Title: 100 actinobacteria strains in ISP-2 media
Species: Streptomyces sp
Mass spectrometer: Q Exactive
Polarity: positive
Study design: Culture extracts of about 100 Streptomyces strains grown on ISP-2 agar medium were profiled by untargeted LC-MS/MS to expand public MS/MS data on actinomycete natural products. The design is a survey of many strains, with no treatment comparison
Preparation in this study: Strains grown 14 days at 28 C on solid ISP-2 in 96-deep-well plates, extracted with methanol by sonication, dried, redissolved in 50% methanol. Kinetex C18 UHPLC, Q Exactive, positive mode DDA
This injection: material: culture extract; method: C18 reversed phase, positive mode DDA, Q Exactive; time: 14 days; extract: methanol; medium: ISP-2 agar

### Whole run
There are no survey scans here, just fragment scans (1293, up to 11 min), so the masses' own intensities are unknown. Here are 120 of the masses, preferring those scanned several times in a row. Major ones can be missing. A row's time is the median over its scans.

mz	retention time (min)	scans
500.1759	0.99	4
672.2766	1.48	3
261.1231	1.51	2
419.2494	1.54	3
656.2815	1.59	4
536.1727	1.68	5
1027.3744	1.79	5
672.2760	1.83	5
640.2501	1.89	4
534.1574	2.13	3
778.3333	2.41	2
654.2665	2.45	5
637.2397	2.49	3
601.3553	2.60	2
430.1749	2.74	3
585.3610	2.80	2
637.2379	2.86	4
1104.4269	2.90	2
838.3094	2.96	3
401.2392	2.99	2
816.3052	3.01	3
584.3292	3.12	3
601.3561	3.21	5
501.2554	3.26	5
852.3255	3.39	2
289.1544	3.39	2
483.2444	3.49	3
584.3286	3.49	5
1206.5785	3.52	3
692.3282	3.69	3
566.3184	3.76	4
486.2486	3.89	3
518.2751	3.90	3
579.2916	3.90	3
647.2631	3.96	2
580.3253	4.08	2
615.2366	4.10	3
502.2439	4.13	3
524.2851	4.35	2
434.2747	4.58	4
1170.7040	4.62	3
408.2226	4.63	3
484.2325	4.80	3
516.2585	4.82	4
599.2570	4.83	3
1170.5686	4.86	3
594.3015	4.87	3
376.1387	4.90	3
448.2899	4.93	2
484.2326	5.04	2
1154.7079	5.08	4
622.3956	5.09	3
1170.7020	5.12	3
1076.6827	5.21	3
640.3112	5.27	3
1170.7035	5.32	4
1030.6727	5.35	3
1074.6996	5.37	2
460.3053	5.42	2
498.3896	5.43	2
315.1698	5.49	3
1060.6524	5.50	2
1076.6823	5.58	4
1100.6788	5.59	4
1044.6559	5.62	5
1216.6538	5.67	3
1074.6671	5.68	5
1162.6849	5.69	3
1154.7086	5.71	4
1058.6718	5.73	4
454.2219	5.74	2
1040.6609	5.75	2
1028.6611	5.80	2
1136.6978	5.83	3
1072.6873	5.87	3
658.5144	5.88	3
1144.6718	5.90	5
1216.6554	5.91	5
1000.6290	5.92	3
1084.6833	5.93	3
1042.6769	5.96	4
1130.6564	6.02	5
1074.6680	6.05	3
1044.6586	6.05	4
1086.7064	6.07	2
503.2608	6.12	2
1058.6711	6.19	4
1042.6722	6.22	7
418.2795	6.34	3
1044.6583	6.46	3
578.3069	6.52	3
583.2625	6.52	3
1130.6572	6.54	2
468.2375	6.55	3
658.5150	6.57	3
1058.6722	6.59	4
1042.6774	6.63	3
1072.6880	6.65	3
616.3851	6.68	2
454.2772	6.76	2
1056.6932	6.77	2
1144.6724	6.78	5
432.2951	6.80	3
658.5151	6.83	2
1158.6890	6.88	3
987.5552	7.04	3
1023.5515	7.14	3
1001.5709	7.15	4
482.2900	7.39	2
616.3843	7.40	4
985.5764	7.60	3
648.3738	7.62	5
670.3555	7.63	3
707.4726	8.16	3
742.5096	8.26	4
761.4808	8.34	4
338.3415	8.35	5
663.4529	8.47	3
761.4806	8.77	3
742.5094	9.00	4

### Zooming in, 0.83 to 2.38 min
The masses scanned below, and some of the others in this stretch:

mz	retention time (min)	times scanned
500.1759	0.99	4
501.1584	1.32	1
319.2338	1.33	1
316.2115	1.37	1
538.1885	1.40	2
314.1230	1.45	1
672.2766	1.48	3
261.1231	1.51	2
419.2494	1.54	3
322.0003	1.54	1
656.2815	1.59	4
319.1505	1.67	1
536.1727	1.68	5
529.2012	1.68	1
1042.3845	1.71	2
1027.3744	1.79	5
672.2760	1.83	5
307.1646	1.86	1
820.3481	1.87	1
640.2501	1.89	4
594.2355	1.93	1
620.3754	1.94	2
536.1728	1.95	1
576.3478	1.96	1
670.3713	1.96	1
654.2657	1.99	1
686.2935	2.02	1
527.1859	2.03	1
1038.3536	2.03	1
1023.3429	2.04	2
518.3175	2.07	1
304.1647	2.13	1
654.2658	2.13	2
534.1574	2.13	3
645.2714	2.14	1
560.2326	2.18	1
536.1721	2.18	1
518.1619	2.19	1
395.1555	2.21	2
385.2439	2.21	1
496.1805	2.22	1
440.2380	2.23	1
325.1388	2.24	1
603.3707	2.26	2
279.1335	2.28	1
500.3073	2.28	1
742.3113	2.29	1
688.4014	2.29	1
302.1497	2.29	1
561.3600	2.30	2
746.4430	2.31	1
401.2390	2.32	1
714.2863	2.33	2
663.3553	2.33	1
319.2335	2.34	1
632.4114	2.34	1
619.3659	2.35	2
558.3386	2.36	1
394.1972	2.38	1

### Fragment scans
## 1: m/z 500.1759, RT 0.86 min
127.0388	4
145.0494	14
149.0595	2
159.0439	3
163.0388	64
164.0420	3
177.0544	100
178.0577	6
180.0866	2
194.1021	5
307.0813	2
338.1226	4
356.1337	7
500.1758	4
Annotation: Best ion formula, uncertain: C22H30NO12+. (p = 0.89).
Peaks: 145.0494 C6H9O4+; 163.0388 C9H7O3+; 177.0544 C10H9O3+; 194.1021 C7H16NO5+; 356.1337 C16H22NO8+ (loss of C6H8O4); 500.1758 precursor

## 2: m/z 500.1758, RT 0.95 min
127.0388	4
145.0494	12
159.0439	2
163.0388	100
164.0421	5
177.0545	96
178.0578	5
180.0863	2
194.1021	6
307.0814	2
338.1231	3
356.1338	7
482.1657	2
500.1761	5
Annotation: Best ion formula, uncertain: C22H30NO12+. (p = 0.89).
Peaks: 127.0388 C6H7O3+; 145.0494 C6H9O4+; 163.0388 C9H7O3+; 177.0545 C10H9O3+; 194.1021 C7H16NO5+; 356.1338 C16H22NO8+ (loss of C6H8O4); 500.1761 precursor

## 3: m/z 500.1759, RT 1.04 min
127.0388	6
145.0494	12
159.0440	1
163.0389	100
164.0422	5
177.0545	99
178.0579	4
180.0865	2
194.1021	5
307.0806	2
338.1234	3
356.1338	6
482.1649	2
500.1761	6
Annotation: Best ion formula, uncertain: C22H30NO12+. (p = 0.89).
Peaks: 127.0388 C6H7O3+; 145.0494 C6H9O4+; 163.0389 C9H7O3+; 177.0545 C10H9O3+; 194.1021 C7H16NO5+; 356.1338 C16H22NO8+ (loss of C6H8O4); 500.1761 precursor

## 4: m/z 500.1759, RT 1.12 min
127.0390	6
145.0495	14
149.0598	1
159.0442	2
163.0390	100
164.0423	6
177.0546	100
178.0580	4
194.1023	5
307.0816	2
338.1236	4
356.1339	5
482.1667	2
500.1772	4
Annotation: Best ion formula, uncertain: C22H30NO12+. (p = 0.89).
Peaks: 127.0390 C6H7O3+; 145.0495 C6H9O4+; 163.0390 C9H7O3+; 177.0546 C10H9O3+; 194.1023 C7H16NO5+; 356.1339 C16H22NO8+ (loss of C6H8O4); 500.1772 precursor

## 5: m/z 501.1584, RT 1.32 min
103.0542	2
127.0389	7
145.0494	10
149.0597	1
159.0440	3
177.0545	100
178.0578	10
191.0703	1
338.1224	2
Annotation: Ion C22H29O13+, likely [M+H-H2O]+ of C22H30O14; structure open. (p = 0.85). Class: Cinnamic acids and derivatives.
Possible structures for C22H30O14 [M+H-H2O]+ (probability): Sibiricose A5, COc1cc(C=CC(=O)OC2C(O)C(CO)OC2(CO)OC2OC(CO)C(O)C(O)C2O)ccc1O (0.08); Arillatose B, COc1cc(C=CC(=O)OCC2OC(OC3(CO)OC(CO)C(O)C3O)C(O)C(O)C2O)ccc1O (0.06); other (0.86)
Peaks: 127.0389 C6H7O3+; 145.0494 C6H9O4+; 177.0545 C10H9O3+

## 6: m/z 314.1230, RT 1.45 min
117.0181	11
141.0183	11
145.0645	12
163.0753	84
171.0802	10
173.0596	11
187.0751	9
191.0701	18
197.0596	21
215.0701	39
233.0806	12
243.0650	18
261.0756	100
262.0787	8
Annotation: Ion formula C14H20NO7+; adduct and structure open. (p = 0.99).
Peaks: 117.0181 C4H5O4+ (loss of C10H15NO3); 141.0183 C6H5O4+ (loss of C8H15NO3); 145.0645 C10H9O+ (loss of C4H11NO6); 163.0753 C10H11O2+ (loss of C4H9NO5); 171.0802 C12H11O+; 173.0596 C11H9O2+; 187.0751 C12H11O2+; 191.0701 C11H11O3+ (loss of C3H9NO4); 197.0596 C13H9O2+; 215.0701 C13H11O3+; 233.0806 C13H13O4+; 243.0650 C14H11O4+; 261.0756 C14H13O5+ (loss of 2 H2O + NH3)

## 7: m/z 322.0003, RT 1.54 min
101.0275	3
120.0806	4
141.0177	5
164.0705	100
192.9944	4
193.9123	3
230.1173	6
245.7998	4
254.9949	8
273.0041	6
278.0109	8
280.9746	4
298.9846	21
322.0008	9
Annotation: Best ion formula, uncertain: C11H11NNaO5P2+. (p = 0.64).
Peaks: 120.0806 C8H10N+; 164.0705 C9H10NO2+ (loss of C2HNaO3P2); 254.9949 C8H10NaO4P2+ (loss of C3HNO); 278.0109 C10H11NNaO3P2+ (loss of CO2); 322.0008 precursor

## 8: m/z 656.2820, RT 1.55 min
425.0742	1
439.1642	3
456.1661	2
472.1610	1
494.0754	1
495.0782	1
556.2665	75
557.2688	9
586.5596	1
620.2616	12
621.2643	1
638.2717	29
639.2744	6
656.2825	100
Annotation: Formula only (level 4): C32H39F2N7O4S, [M+H]+.
Peaks: 620.2616 C32H36F2N7O2S+ (loss of 2 H2O); 638.2717 C32H38F2N7O3S+ (loss of H2O); 656.2825 precursor

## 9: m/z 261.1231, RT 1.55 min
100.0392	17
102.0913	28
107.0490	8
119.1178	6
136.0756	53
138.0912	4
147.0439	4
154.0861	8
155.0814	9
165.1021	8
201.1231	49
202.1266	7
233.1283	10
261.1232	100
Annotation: cyclo(tyrosyl-prolyl), O=C1NC(Cc2ccc(O)cc2)C(=O)N2CCCC12 or a close isomer (C14H16N2O3, [M+H]+). (p = 0.95). Class: Carboxylic acids and derivatives.
Possible structures for C14H16N2O3 [M+H]+ (probability): cyclo(tyrosyl-prolyl), O=C1NC(Cc2ccc(O)cc2)C(=O)N2CCCC12 (0.49); other (0.51)
Peaks: 100.0392 C4H6NO2+ (loss of C10H11NO); 102.0913 C5H12NO+ (loss of C9H5NO2); 107.0490 C7H7O+ (loss of C7H10N2O2); 136.0756 C8H10NO+ (loss of C6H7NO2); 138.0912 C8H12NO+ (loss of C6H5NO2); 147.0439 C9H7O2+ (loss of C5H10N2O); 154.0861 C8H12NO2+ (loss of C6H5NO); 155.0814 C7H11N2O2+ (loss of C7H6O); 165.1021 C9H13N2O+ (loss of C5H4O2); 233.1283 C13H17N2O2+ (loss of CO); 261.1232 precursor

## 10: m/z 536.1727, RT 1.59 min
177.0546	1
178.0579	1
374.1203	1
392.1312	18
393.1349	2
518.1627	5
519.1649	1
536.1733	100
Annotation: Ion C23H31NNaO12+, likely [M+Na]+ of C23H31NO12; structure open. (p = 0.96). Class: Organooxygen compounds.
Possible structures for C23H31NO12 [M+Na]+ (probability): Methoxyhygromycin A, COC1C(O)C(O)C(NC(=O)C(C)=Cc2ccc(OC3OC(C(C)=O)C(O)C3O)c(O)c2)C(O)C1O (0.43); CC(=O)C1OC(Oc2ccc(CC(C)C(=O)NC3C(O)C(O)C4OCOC4C3O)cc2O)C(O)C1O (in silico) (0.04); other (0.53)
Peaks: 374.1203 C17H21NNaO7+ (loss of C6H10O5); 392.1312 C17H23NNaO8+ (loss of C6H8O4); 518.1627 C23H29NNaO11+ (loss of H2O); 536.1733 precursor

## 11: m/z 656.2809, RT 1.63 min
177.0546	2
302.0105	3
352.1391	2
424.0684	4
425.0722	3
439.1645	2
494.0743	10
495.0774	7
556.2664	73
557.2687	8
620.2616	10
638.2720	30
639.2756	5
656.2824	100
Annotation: Level 4: C32H39F2N7O4S | [M+H]+.
Peaks: 302.0105 C7H5FN7O4S+; 620.2616 C32H36F2N7O2S+ (loss of 2 H2O); 638.2720 C32H38F2N7O3S+ (loss of H2O); 656.2824 precursor

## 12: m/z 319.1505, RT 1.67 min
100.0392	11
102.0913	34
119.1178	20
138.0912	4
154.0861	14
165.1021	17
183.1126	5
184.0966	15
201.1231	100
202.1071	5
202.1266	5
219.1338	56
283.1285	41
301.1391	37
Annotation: Ion C13H23N2O7+, likely [M+H]+ of C13H22N2O7; structure open. (p = 0.99).
Possible structures for C13H22N2O7 [M+H]+ (probability): O=C(O)CCC(=O)NCCCCCN(O)C(=O)CCC(=O)O (in silico) (0.16); other (0.84)
Peaks: 100.0392 C4H6NO2+; 102.0913 C5H12NO+; 119.1178 C5H15N2O+; 138.0912 C8H12NO+ (loss of C5H11NO6); 154.0861 C8H12NO2+ (loss of C5H11NO5); 165.1021 C9H13N2O+ (loss of C4H10O6); 183.1126 C9H15N2O2+ (loss of C4H8O5); 184.0966 C9H14NO3+ (loss of C4H9NO4); 201.1231 C9H17N2O3+ (loss of C4H6O4); 202.1071 C9H16NO4+ (loss of C4H7NO3); 219.1338 C9H19N2O4+ (loss of C4H4O3); 283.1285 C13H19N2O5+ (loss of 2 H2O); 301.1391 C13H21N2O6+ (loss of H2O)

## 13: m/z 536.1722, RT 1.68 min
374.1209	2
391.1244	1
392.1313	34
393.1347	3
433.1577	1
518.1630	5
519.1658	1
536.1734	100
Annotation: Ion C23H31NNaO12+, likely [M+Na]+ of C23H31NO12; structure open. (p = 0.96). Class: Organooxygen compounds.
Possible structures for C23H31NO12 [M+Na]+ (probability): Methoxyhygromycin A, COC1C(O)C(O)C(NC(=O)C(C)=Cc2ccc(OC3OC(C(C)=O)C(O)C3O)c(O)c2)C(O)C1O (0.43); CC(=O)C1OC(Oc2ccc(CC(C)C(=O)NC3C(O)C(O)C4OCOC4C3O)cc2O)C(O)C1O (in silico) (0.04); other (0.53)
Peaks: 374.1209 C17H21NNaO7+ (loss of C6H10O5); 392.1313 C17H23NNaO8+ (loss of C6H8O4); 518.1630 C23H29NNaO11+ (loss of H2O); 536.1734 precursor

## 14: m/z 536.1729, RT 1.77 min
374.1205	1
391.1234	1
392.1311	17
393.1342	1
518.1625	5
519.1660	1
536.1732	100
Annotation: Ion C23H31NNaO12+, likely [M+Na]+ of C23H31NO12; structure open. (p = 0.96). Class: Organooxygen compounds.
Possible structures for C23H31NO12 [M+Na]+ (probability): Methoxyhygromycin A, COC1C(O)C(O)C(NC(=O)C(C)=Cc2ccc(OC3OC(C(C)=O)C(O)C3O)c(O)c2)C(O)C1O (0.43); CC(=O)C1OC(Oc2ccc(CC(C)C(=O)NC3C(O)C(O)C4OCOC4C3O)cc2O)C(O)C1O (in silico) (0.04); other (0.53)
Peaks: 374.1205 C17H21NNaO7+ (loss of C6H10O5); 392.1311 C17H23NNaO8+ (loss of C6H8O4); 518.1625 C23H29NNaO11+ (loss of H2O); 536.1732 precursor

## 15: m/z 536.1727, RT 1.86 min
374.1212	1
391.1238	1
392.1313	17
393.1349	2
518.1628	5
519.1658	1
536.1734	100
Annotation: Ion C23H31NNaO12+, likely [M+Na]+ of C23H31NO12; structure open. (p = 0.96). Class: Organooxygen compounds.
Possible structures for C23H31NO12 [M+Na]+ (probability): Methoxyhygromycin A, COC1C(O)C(O)C(NC(=O)C(C)=Cc2ccc(OC3OC(C(C)=O)C(O)C3O)c(O)c2)C(O)C1O (0.43); CC(=O)C1OC(Oc2ccc(CC(C)C(=O)NC3C(O)C(O)C4OCOC4C3O)cc2O)C(O)C1O (in silico) (0.04); other (0.53)
Peaks: 374.1212 C17H21NNaO7+ (loss of C6H10O5); 391.1238 C16H23O11+ (loss of C7H8NNaO); 392.1313 C17H23NNaO8+ (loss of C6H8O4); 518.1628 C23H29NNaO11+ (loss of H2O); 536.1734 precursor

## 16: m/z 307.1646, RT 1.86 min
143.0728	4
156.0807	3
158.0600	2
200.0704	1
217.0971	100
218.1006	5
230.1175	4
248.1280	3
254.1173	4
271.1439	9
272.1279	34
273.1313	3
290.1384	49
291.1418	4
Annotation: Ion formula C16H23N2O4+; adduct and structure open. (p = 1.00). Class: Indoles and derivatives.
Peaks: 217.0971 C12H13N2O2+ (loss of C4H10O2); 271.1439 C16H19N2O2+ (loss of 2 H2O); 272.1279 C16H18NO3+ (loss of H2O + NH3); 290.1384 C16H20NO4+ (loss of NH3)

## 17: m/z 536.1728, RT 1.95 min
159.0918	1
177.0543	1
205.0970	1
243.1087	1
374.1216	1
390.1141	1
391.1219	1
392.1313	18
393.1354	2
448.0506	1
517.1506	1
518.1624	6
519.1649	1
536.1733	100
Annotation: Ion C23H31NNaO12+, likely [M+Na]+ of C23H31NO12; structure open. (p = 0.94).
Possible structures for C23H31NO12 [M+Na]+ (probability): Methoxyhygromycin A, COC1C(O)C(O)C(NC(=O)C(C)=Cc2ccc(OC3OC(C(C)=O)C(O)C3O)c(O)c2)C(O)C1O (0.43); CC(=O)C1OC(Oc2ccc(CC(C)C(=O)NC3C(O)C(O)C4OCOC4C3O)cc2O)C(O)C1O (in silico) (0.04); other (0.53)
Peaks: 177.0543 C10H9O3+; 374.1216 C17H21NNaO7+ (loss of C6H10O5); 391.1219 C14H24NaO11+ (loss of C9H7NO); 392.1313 C17H23NNaO8+ (loss of C6H8O4); 518.1624 C23H29NNaO11+ (loss of H2O); 536.1733 precursor

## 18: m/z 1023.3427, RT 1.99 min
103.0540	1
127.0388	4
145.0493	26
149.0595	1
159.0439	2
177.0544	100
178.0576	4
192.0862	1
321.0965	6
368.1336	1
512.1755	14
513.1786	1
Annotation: Ion formula C46H59N2O24+; adduct and structure open. (p = 0.90). Class: Organooxygen compounds.
Peaks: 145.0493 C6H9O4+; 177.0544 C10H9O3+; 321.0965 C16H17O7+; 512.1755 C23H30NO12+

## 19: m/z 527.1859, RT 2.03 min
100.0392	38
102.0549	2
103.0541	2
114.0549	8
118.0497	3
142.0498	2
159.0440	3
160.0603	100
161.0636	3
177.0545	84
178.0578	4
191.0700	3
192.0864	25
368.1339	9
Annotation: Ion C23H31N2O12+, likely [M+H]+ of C23H30N2O12; structure open. (p = 0.93). Class: Organooxygen compounds.
Possible structures for C23H30N2O12 [M+H]+ (probability): CC(=Cc1ccc(OC2OC(C(C)=NO)C(O)C2O)c(O)c1)C(=O)NC1C(O)C(O)C2OCOC2C1O (0.47); other (0.53)
Peaks: 100.0392 C4H6NO2+; 114.0549 C5H8NO2+; 160.0603 C6H10NO4+; 177.0545 C10H9O3+; 192.0864 C7H14NO5+; 368.1339 C17H22NO8+ (loss of C6H9NO4)

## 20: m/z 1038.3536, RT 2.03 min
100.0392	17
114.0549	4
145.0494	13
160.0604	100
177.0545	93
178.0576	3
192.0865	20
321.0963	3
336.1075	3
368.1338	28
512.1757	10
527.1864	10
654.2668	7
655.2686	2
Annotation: By mass alone: 160.0604 C6H10NO4+, 145.0494 C6H9O4+, 100.0392 C4H6NO2+. No confident formula. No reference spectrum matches.

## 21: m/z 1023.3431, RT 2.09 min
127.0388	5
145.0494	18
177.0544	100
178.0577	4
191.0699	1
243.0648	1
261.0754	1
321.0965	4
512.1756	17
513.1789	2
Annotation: Ion formula C46H59N2O24+; adduct and structure open. (p = 0.90). Class: Organooxygen compounds.
Peaks: 127.0388 C6H7O3+; 145.0494 C6H9O4+; 177.0544 C10H9O3+; 321.0965 C16H17O7+; 512.1756 C23H30NO12+

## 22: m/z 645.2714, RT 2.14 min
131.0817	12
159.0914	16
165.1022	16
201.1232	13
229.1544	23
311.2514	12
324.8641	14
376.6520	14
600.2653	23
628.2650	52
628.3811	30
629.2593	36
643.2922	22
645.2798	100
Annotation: By mass alone: 165.1022 C9H13N2O+, 159.0914 C10H11N2+, 131.0817 C5H11N2O2+. No confident formula. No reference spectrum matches.

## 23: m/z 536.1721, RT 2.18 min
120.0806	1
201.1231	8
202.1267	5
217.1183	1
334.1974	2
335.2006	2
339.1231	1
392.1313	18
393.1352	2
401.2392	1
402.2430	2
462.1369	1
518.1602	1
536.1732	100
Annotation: Ion formula C23H31NNaO12+; adduct and structure open. A better scan would help confirm this.

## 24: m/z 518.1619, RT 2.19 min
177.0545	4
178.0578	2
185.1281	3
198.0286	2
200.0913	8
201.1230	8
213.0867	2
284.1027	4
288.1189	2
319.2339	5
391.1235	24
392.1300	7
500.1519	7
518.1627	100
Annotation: Precursor loses H2O to 500.1519. No confident formula. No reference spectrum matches.

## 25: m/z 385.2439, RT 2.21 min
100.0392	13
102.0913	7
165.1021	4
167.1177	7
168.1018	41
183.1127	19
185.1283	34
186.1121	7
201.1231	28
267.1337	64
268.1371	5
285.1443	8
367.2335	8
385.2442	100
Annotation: Ion formula C18H33N4O5+; adduct and structure open. (p = 0.98).
Peaks: 100.0392 C4H6NO2+; 102.0913 C5H12NO+; 165.1021 C9H13N2O+; 167.1177 C9H15N2O+; 168.1018 C9H14NO2+; 183.1127 C9H15N2O2+; 185.1283 C9H17N2O2+; 186.1121 C9H16NO3+ (loss of C9H17N3O2); 201.1231 C9H17N2O3+ (loss of C9H16N2O2); 267.1337 C13H19N2O4+ (loss of C5H14N2O); 285.1443 C13H21N2O5+ (loss of C5H12N2); 367.2335 C18H31N4O4+ (loss of H2O); 385.2442 precursor

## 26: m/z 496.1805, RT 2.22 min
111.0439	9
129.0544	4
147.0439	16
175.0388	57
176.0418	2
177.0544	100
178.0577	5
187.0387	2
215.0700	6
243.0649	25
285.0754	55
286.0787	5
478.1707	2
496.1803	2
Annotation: Best ion formula, uncertain: C23H30NO11+. (p = 0.67).
Peaks: 111.0439 C6H7O2+; 147.0439 C9H7O2+; 175.0388 C10H7O3+; 177.0544 C10H9O3+; 215.0700 C13H11O3+; 243.0649 C14H11O4+; 285.0754 C16H13O5+; 496.1803 precursor

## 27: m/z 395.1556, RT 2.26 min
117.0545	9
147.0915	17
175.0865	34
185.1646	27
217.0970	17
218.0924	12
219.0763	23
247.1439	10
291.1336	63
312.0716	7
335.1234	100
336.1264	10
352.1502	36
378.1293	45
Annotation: Ion formula C17H23N4O7+; adduct and structure open. (p = 0.93).
Peaks: 117.0545 C5H9O3+; 147.0915 C9H11N2+; 175.0865 C10H11N2O+; 217.0970 C12H13N2O2+ (loss of C5H10N2O5); 218.0924 C11H12N3O2+ (loss of C6H11NO5); 219.0763 C11H11N2O3+ (loss of C6H12N2O4); 247.1439 C14H19N2O2+ (loss of C3H4N2O5); 291.1336 C15H19N2O4+ (loss of C2H4N2O3); 335.1234 C16H19N2O6+ (loss of CH4N2O); 352.1502 C16H22N3O6+ (loss of HNCO); 378.1293 C17H20N3O7+ (loss of NH3)

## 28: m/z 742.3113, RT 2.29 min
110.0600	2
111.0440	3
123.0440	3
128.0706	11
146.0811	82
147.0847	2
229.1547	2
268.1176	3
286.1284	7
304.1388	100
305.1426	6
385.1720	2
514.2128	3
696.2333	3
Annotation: By mass alone: 146.0811 C6H12NO3+, 128.0706 C6H10NO2+. No confident formula. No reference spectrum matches.

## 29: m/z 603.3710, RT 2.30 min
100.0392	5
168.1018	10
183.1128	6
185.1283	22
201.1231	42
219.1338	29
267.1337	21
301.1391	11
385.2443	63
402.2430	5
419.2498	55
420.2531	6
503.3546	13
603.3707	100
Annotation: Ion C27H51N6O9+, likely [M+H]+ of C27H50N6O9; structure open. (p = 0.99).
Possible structures for C27H50N6O9 [M+H]+ (probability): NCCCCCNC(=O)CCC(=O)N(O)CCCCCNC(=O)CCC(=O)N(O)CCCCCNC(=O)CCC(=O)O (in silico) (0.12); other (0.88)
Peaks: 100.0392 C4H6NO2+; 168.1018 C9H14NO2+; 183.1128 C9H15N2O2+; 185.1283 C9H17N2O2+; 201.1231 C9H17N2O3+; 219.1338 C9H19N2O4+; 267.1337 C13H19N2O4+; 301.1391 C13H21N2O6+; 385.2443 C18H33N4O5+; 419.2498 C18H35N4O7+ (loss of C9H16N2O2); 503.3546 C23H47N6O6+ (loss of C4H4O3); 603.3707 precursor

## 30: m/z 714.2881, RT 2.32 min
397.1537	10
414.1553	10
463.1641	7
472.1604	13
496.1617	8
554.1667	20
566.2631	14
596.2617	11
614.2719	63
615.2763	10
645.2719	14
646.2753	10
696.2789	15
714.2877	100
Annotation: C33H41FN7O10+ fits the precursor's mass; [M+H]+ of C33H40FN7O10. Structure not assigned.
Peaks: 397.1537 C25H21N2O3+; 554.1667 C26H25FN5O8+ (loss of C7H16N2O2); 696.2789 C33H39FN7O9+ (loss of H2O); 714.2877 precursor

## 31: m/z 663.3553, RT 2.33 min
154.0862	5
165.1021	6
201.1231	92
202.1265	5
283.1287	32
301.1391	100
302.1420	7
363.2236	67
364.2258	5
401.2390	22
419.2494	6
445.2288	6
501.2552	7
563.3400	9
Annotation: Tentative formulas, best first: C28H51N6O12+, score 0.66. If right, neutral C28H50N6O12, [M+H]+. Assuming C28H51N6O12+: assigned ions: 563.3400 C24H47N6O9+, 501.2552 C22H37N4O9+, 419.2494 C18H35N4O7+, 363.2236 C15H31N4O6+, 301.1391 C13H21N2O6+, 283.1287 C13H19N2O5+, 201.1231 C9H17N2O3+, 165.1021 C9H13N2O+, 154.0862 C8H12NO2+. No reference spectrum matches.

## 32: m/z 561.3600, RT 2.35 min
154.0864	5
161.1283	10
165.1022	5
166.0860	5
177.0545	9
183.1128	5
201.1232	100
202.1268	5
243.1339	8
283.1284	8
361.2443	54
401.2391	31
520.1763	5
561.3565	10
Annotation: deferoxamine, CC(=O)N(O)CCCCCNC(=O)CCC(=O)N(O)CCCCCNC(=O)CCC(=O)N(O)CCCCCN or a close isomer (C25H48N6O8, [M+H]+). (p = 0.95). Class: Fatty Acyls.
Possible structures for C25H48N6O8 [M+H]+ (probability): deferoxamine, CC(=O)N(O)CCCCCNC(=O)CCC(=O)N(O)CCCCCNC(=O)CCC(=O)N(O)CCCCCN (0.36); other (0.64)
Peaks: 154.0864 C8H12NO2+; 161.1283 C7H17N2O2+; 165.1022 C9H13N2O+; 166.0860 C9H12NO2+; 177.0545 C10H9O3+; 183.1128 C9H15N2O2+; 201.1232 C9H17N2O3+; 243.1339 C11H19N2O4+; 283.1284 C13H19N2O5+; 361.2443 C16H33N4O5+; 401.2391 C18H33N4O6+ (loss of C7H16N2O2); 561.3565 precursor

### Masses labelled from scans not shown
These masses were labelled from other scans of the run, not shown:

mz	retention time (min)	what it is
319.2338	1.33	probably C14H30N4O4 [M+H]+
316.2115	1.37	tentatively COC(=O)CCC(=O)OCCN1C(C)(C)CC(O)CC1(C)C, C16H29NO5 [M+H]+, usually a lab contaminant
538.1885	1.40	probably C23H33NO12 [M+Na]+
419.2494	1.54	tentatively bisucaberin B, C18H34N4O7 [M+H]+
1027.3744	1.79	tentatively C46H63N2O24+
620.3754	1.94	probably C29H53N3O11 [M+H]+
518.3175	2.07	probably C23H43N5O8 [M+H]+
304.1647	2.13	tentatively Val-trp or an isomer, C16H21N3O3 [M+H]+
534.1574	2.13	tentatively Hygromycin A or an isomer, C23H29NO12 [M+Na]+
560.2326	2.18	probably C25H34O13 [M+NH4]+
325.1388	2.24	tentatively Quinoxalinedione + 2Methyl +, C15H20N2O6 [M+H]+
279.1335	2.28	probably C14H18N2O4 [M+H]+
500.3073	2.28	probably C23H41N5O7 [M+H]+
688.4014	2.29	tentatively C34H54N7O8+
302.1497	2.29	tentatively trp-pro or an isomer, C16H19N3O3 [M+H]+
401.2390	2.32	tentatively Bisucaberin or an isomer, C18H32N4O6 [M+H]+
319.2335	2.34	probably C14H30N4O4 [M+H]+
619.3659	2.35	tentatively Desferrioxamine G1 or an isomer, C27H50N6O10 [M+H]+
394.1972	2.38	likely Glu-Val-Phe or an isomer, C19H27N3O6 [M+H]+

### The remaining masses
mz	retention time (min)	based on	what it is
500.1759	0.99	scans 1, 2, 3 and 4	tentatively C22H30NO12+
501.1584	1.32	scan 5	probably C22H30O14 [M+H-H2O]+
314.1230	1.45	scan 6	C14H20NO7+
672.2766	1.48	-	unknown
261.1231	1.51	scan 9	cyclo(tyrosyl-prolyl) or an isomer, C14H16N2O3 [M+H]+
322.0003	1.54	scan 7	tentatively C11H11NNaO5P2+
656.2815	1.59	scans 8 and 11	probably C32H39F2N7O4S [M+H]+
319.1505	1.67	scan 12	probably C13H22N2O7 [M+H]+
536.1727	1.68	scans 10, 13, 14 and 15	probably C23H31NO12 [M+Na]+
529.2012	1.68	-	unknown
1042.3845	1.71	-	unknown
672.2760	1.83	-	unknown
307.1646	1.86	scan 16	C16H23N2O4+
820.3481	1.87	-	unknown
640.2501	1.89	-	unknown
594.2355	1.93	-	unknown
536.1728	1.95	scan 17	probably C23H31NO12 [M+Na]+
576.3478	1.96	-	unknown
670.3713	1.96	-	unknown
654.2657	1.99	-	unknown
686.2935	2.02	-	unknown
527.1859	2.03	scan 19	probably C23H30N2O12 [M+H]+
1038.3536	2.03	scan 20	unknown
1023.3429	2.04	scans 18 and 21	C46H59N2O24+
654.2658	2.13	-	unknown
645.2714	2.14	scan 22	unknown
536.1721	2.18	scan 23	probably C23H31NNaO12+
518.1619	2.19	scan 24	unknown
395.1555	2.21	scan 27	C17H23N4O7+
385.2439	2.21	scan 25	C18H33N4O5+
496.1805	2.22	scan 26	tentatively C23H30NO11+
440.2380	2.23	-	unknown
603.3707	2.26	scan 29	probably C27H50N6O9 [M+H]+
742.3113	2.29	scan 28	unknown
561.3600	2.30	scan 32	deferoxamine or an isomer, C25H48N6O8 [M+H]+
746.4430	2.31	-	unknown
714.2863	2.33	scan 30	probably C33H40FN7O10 [M+H]+
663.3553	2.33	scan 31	unknown
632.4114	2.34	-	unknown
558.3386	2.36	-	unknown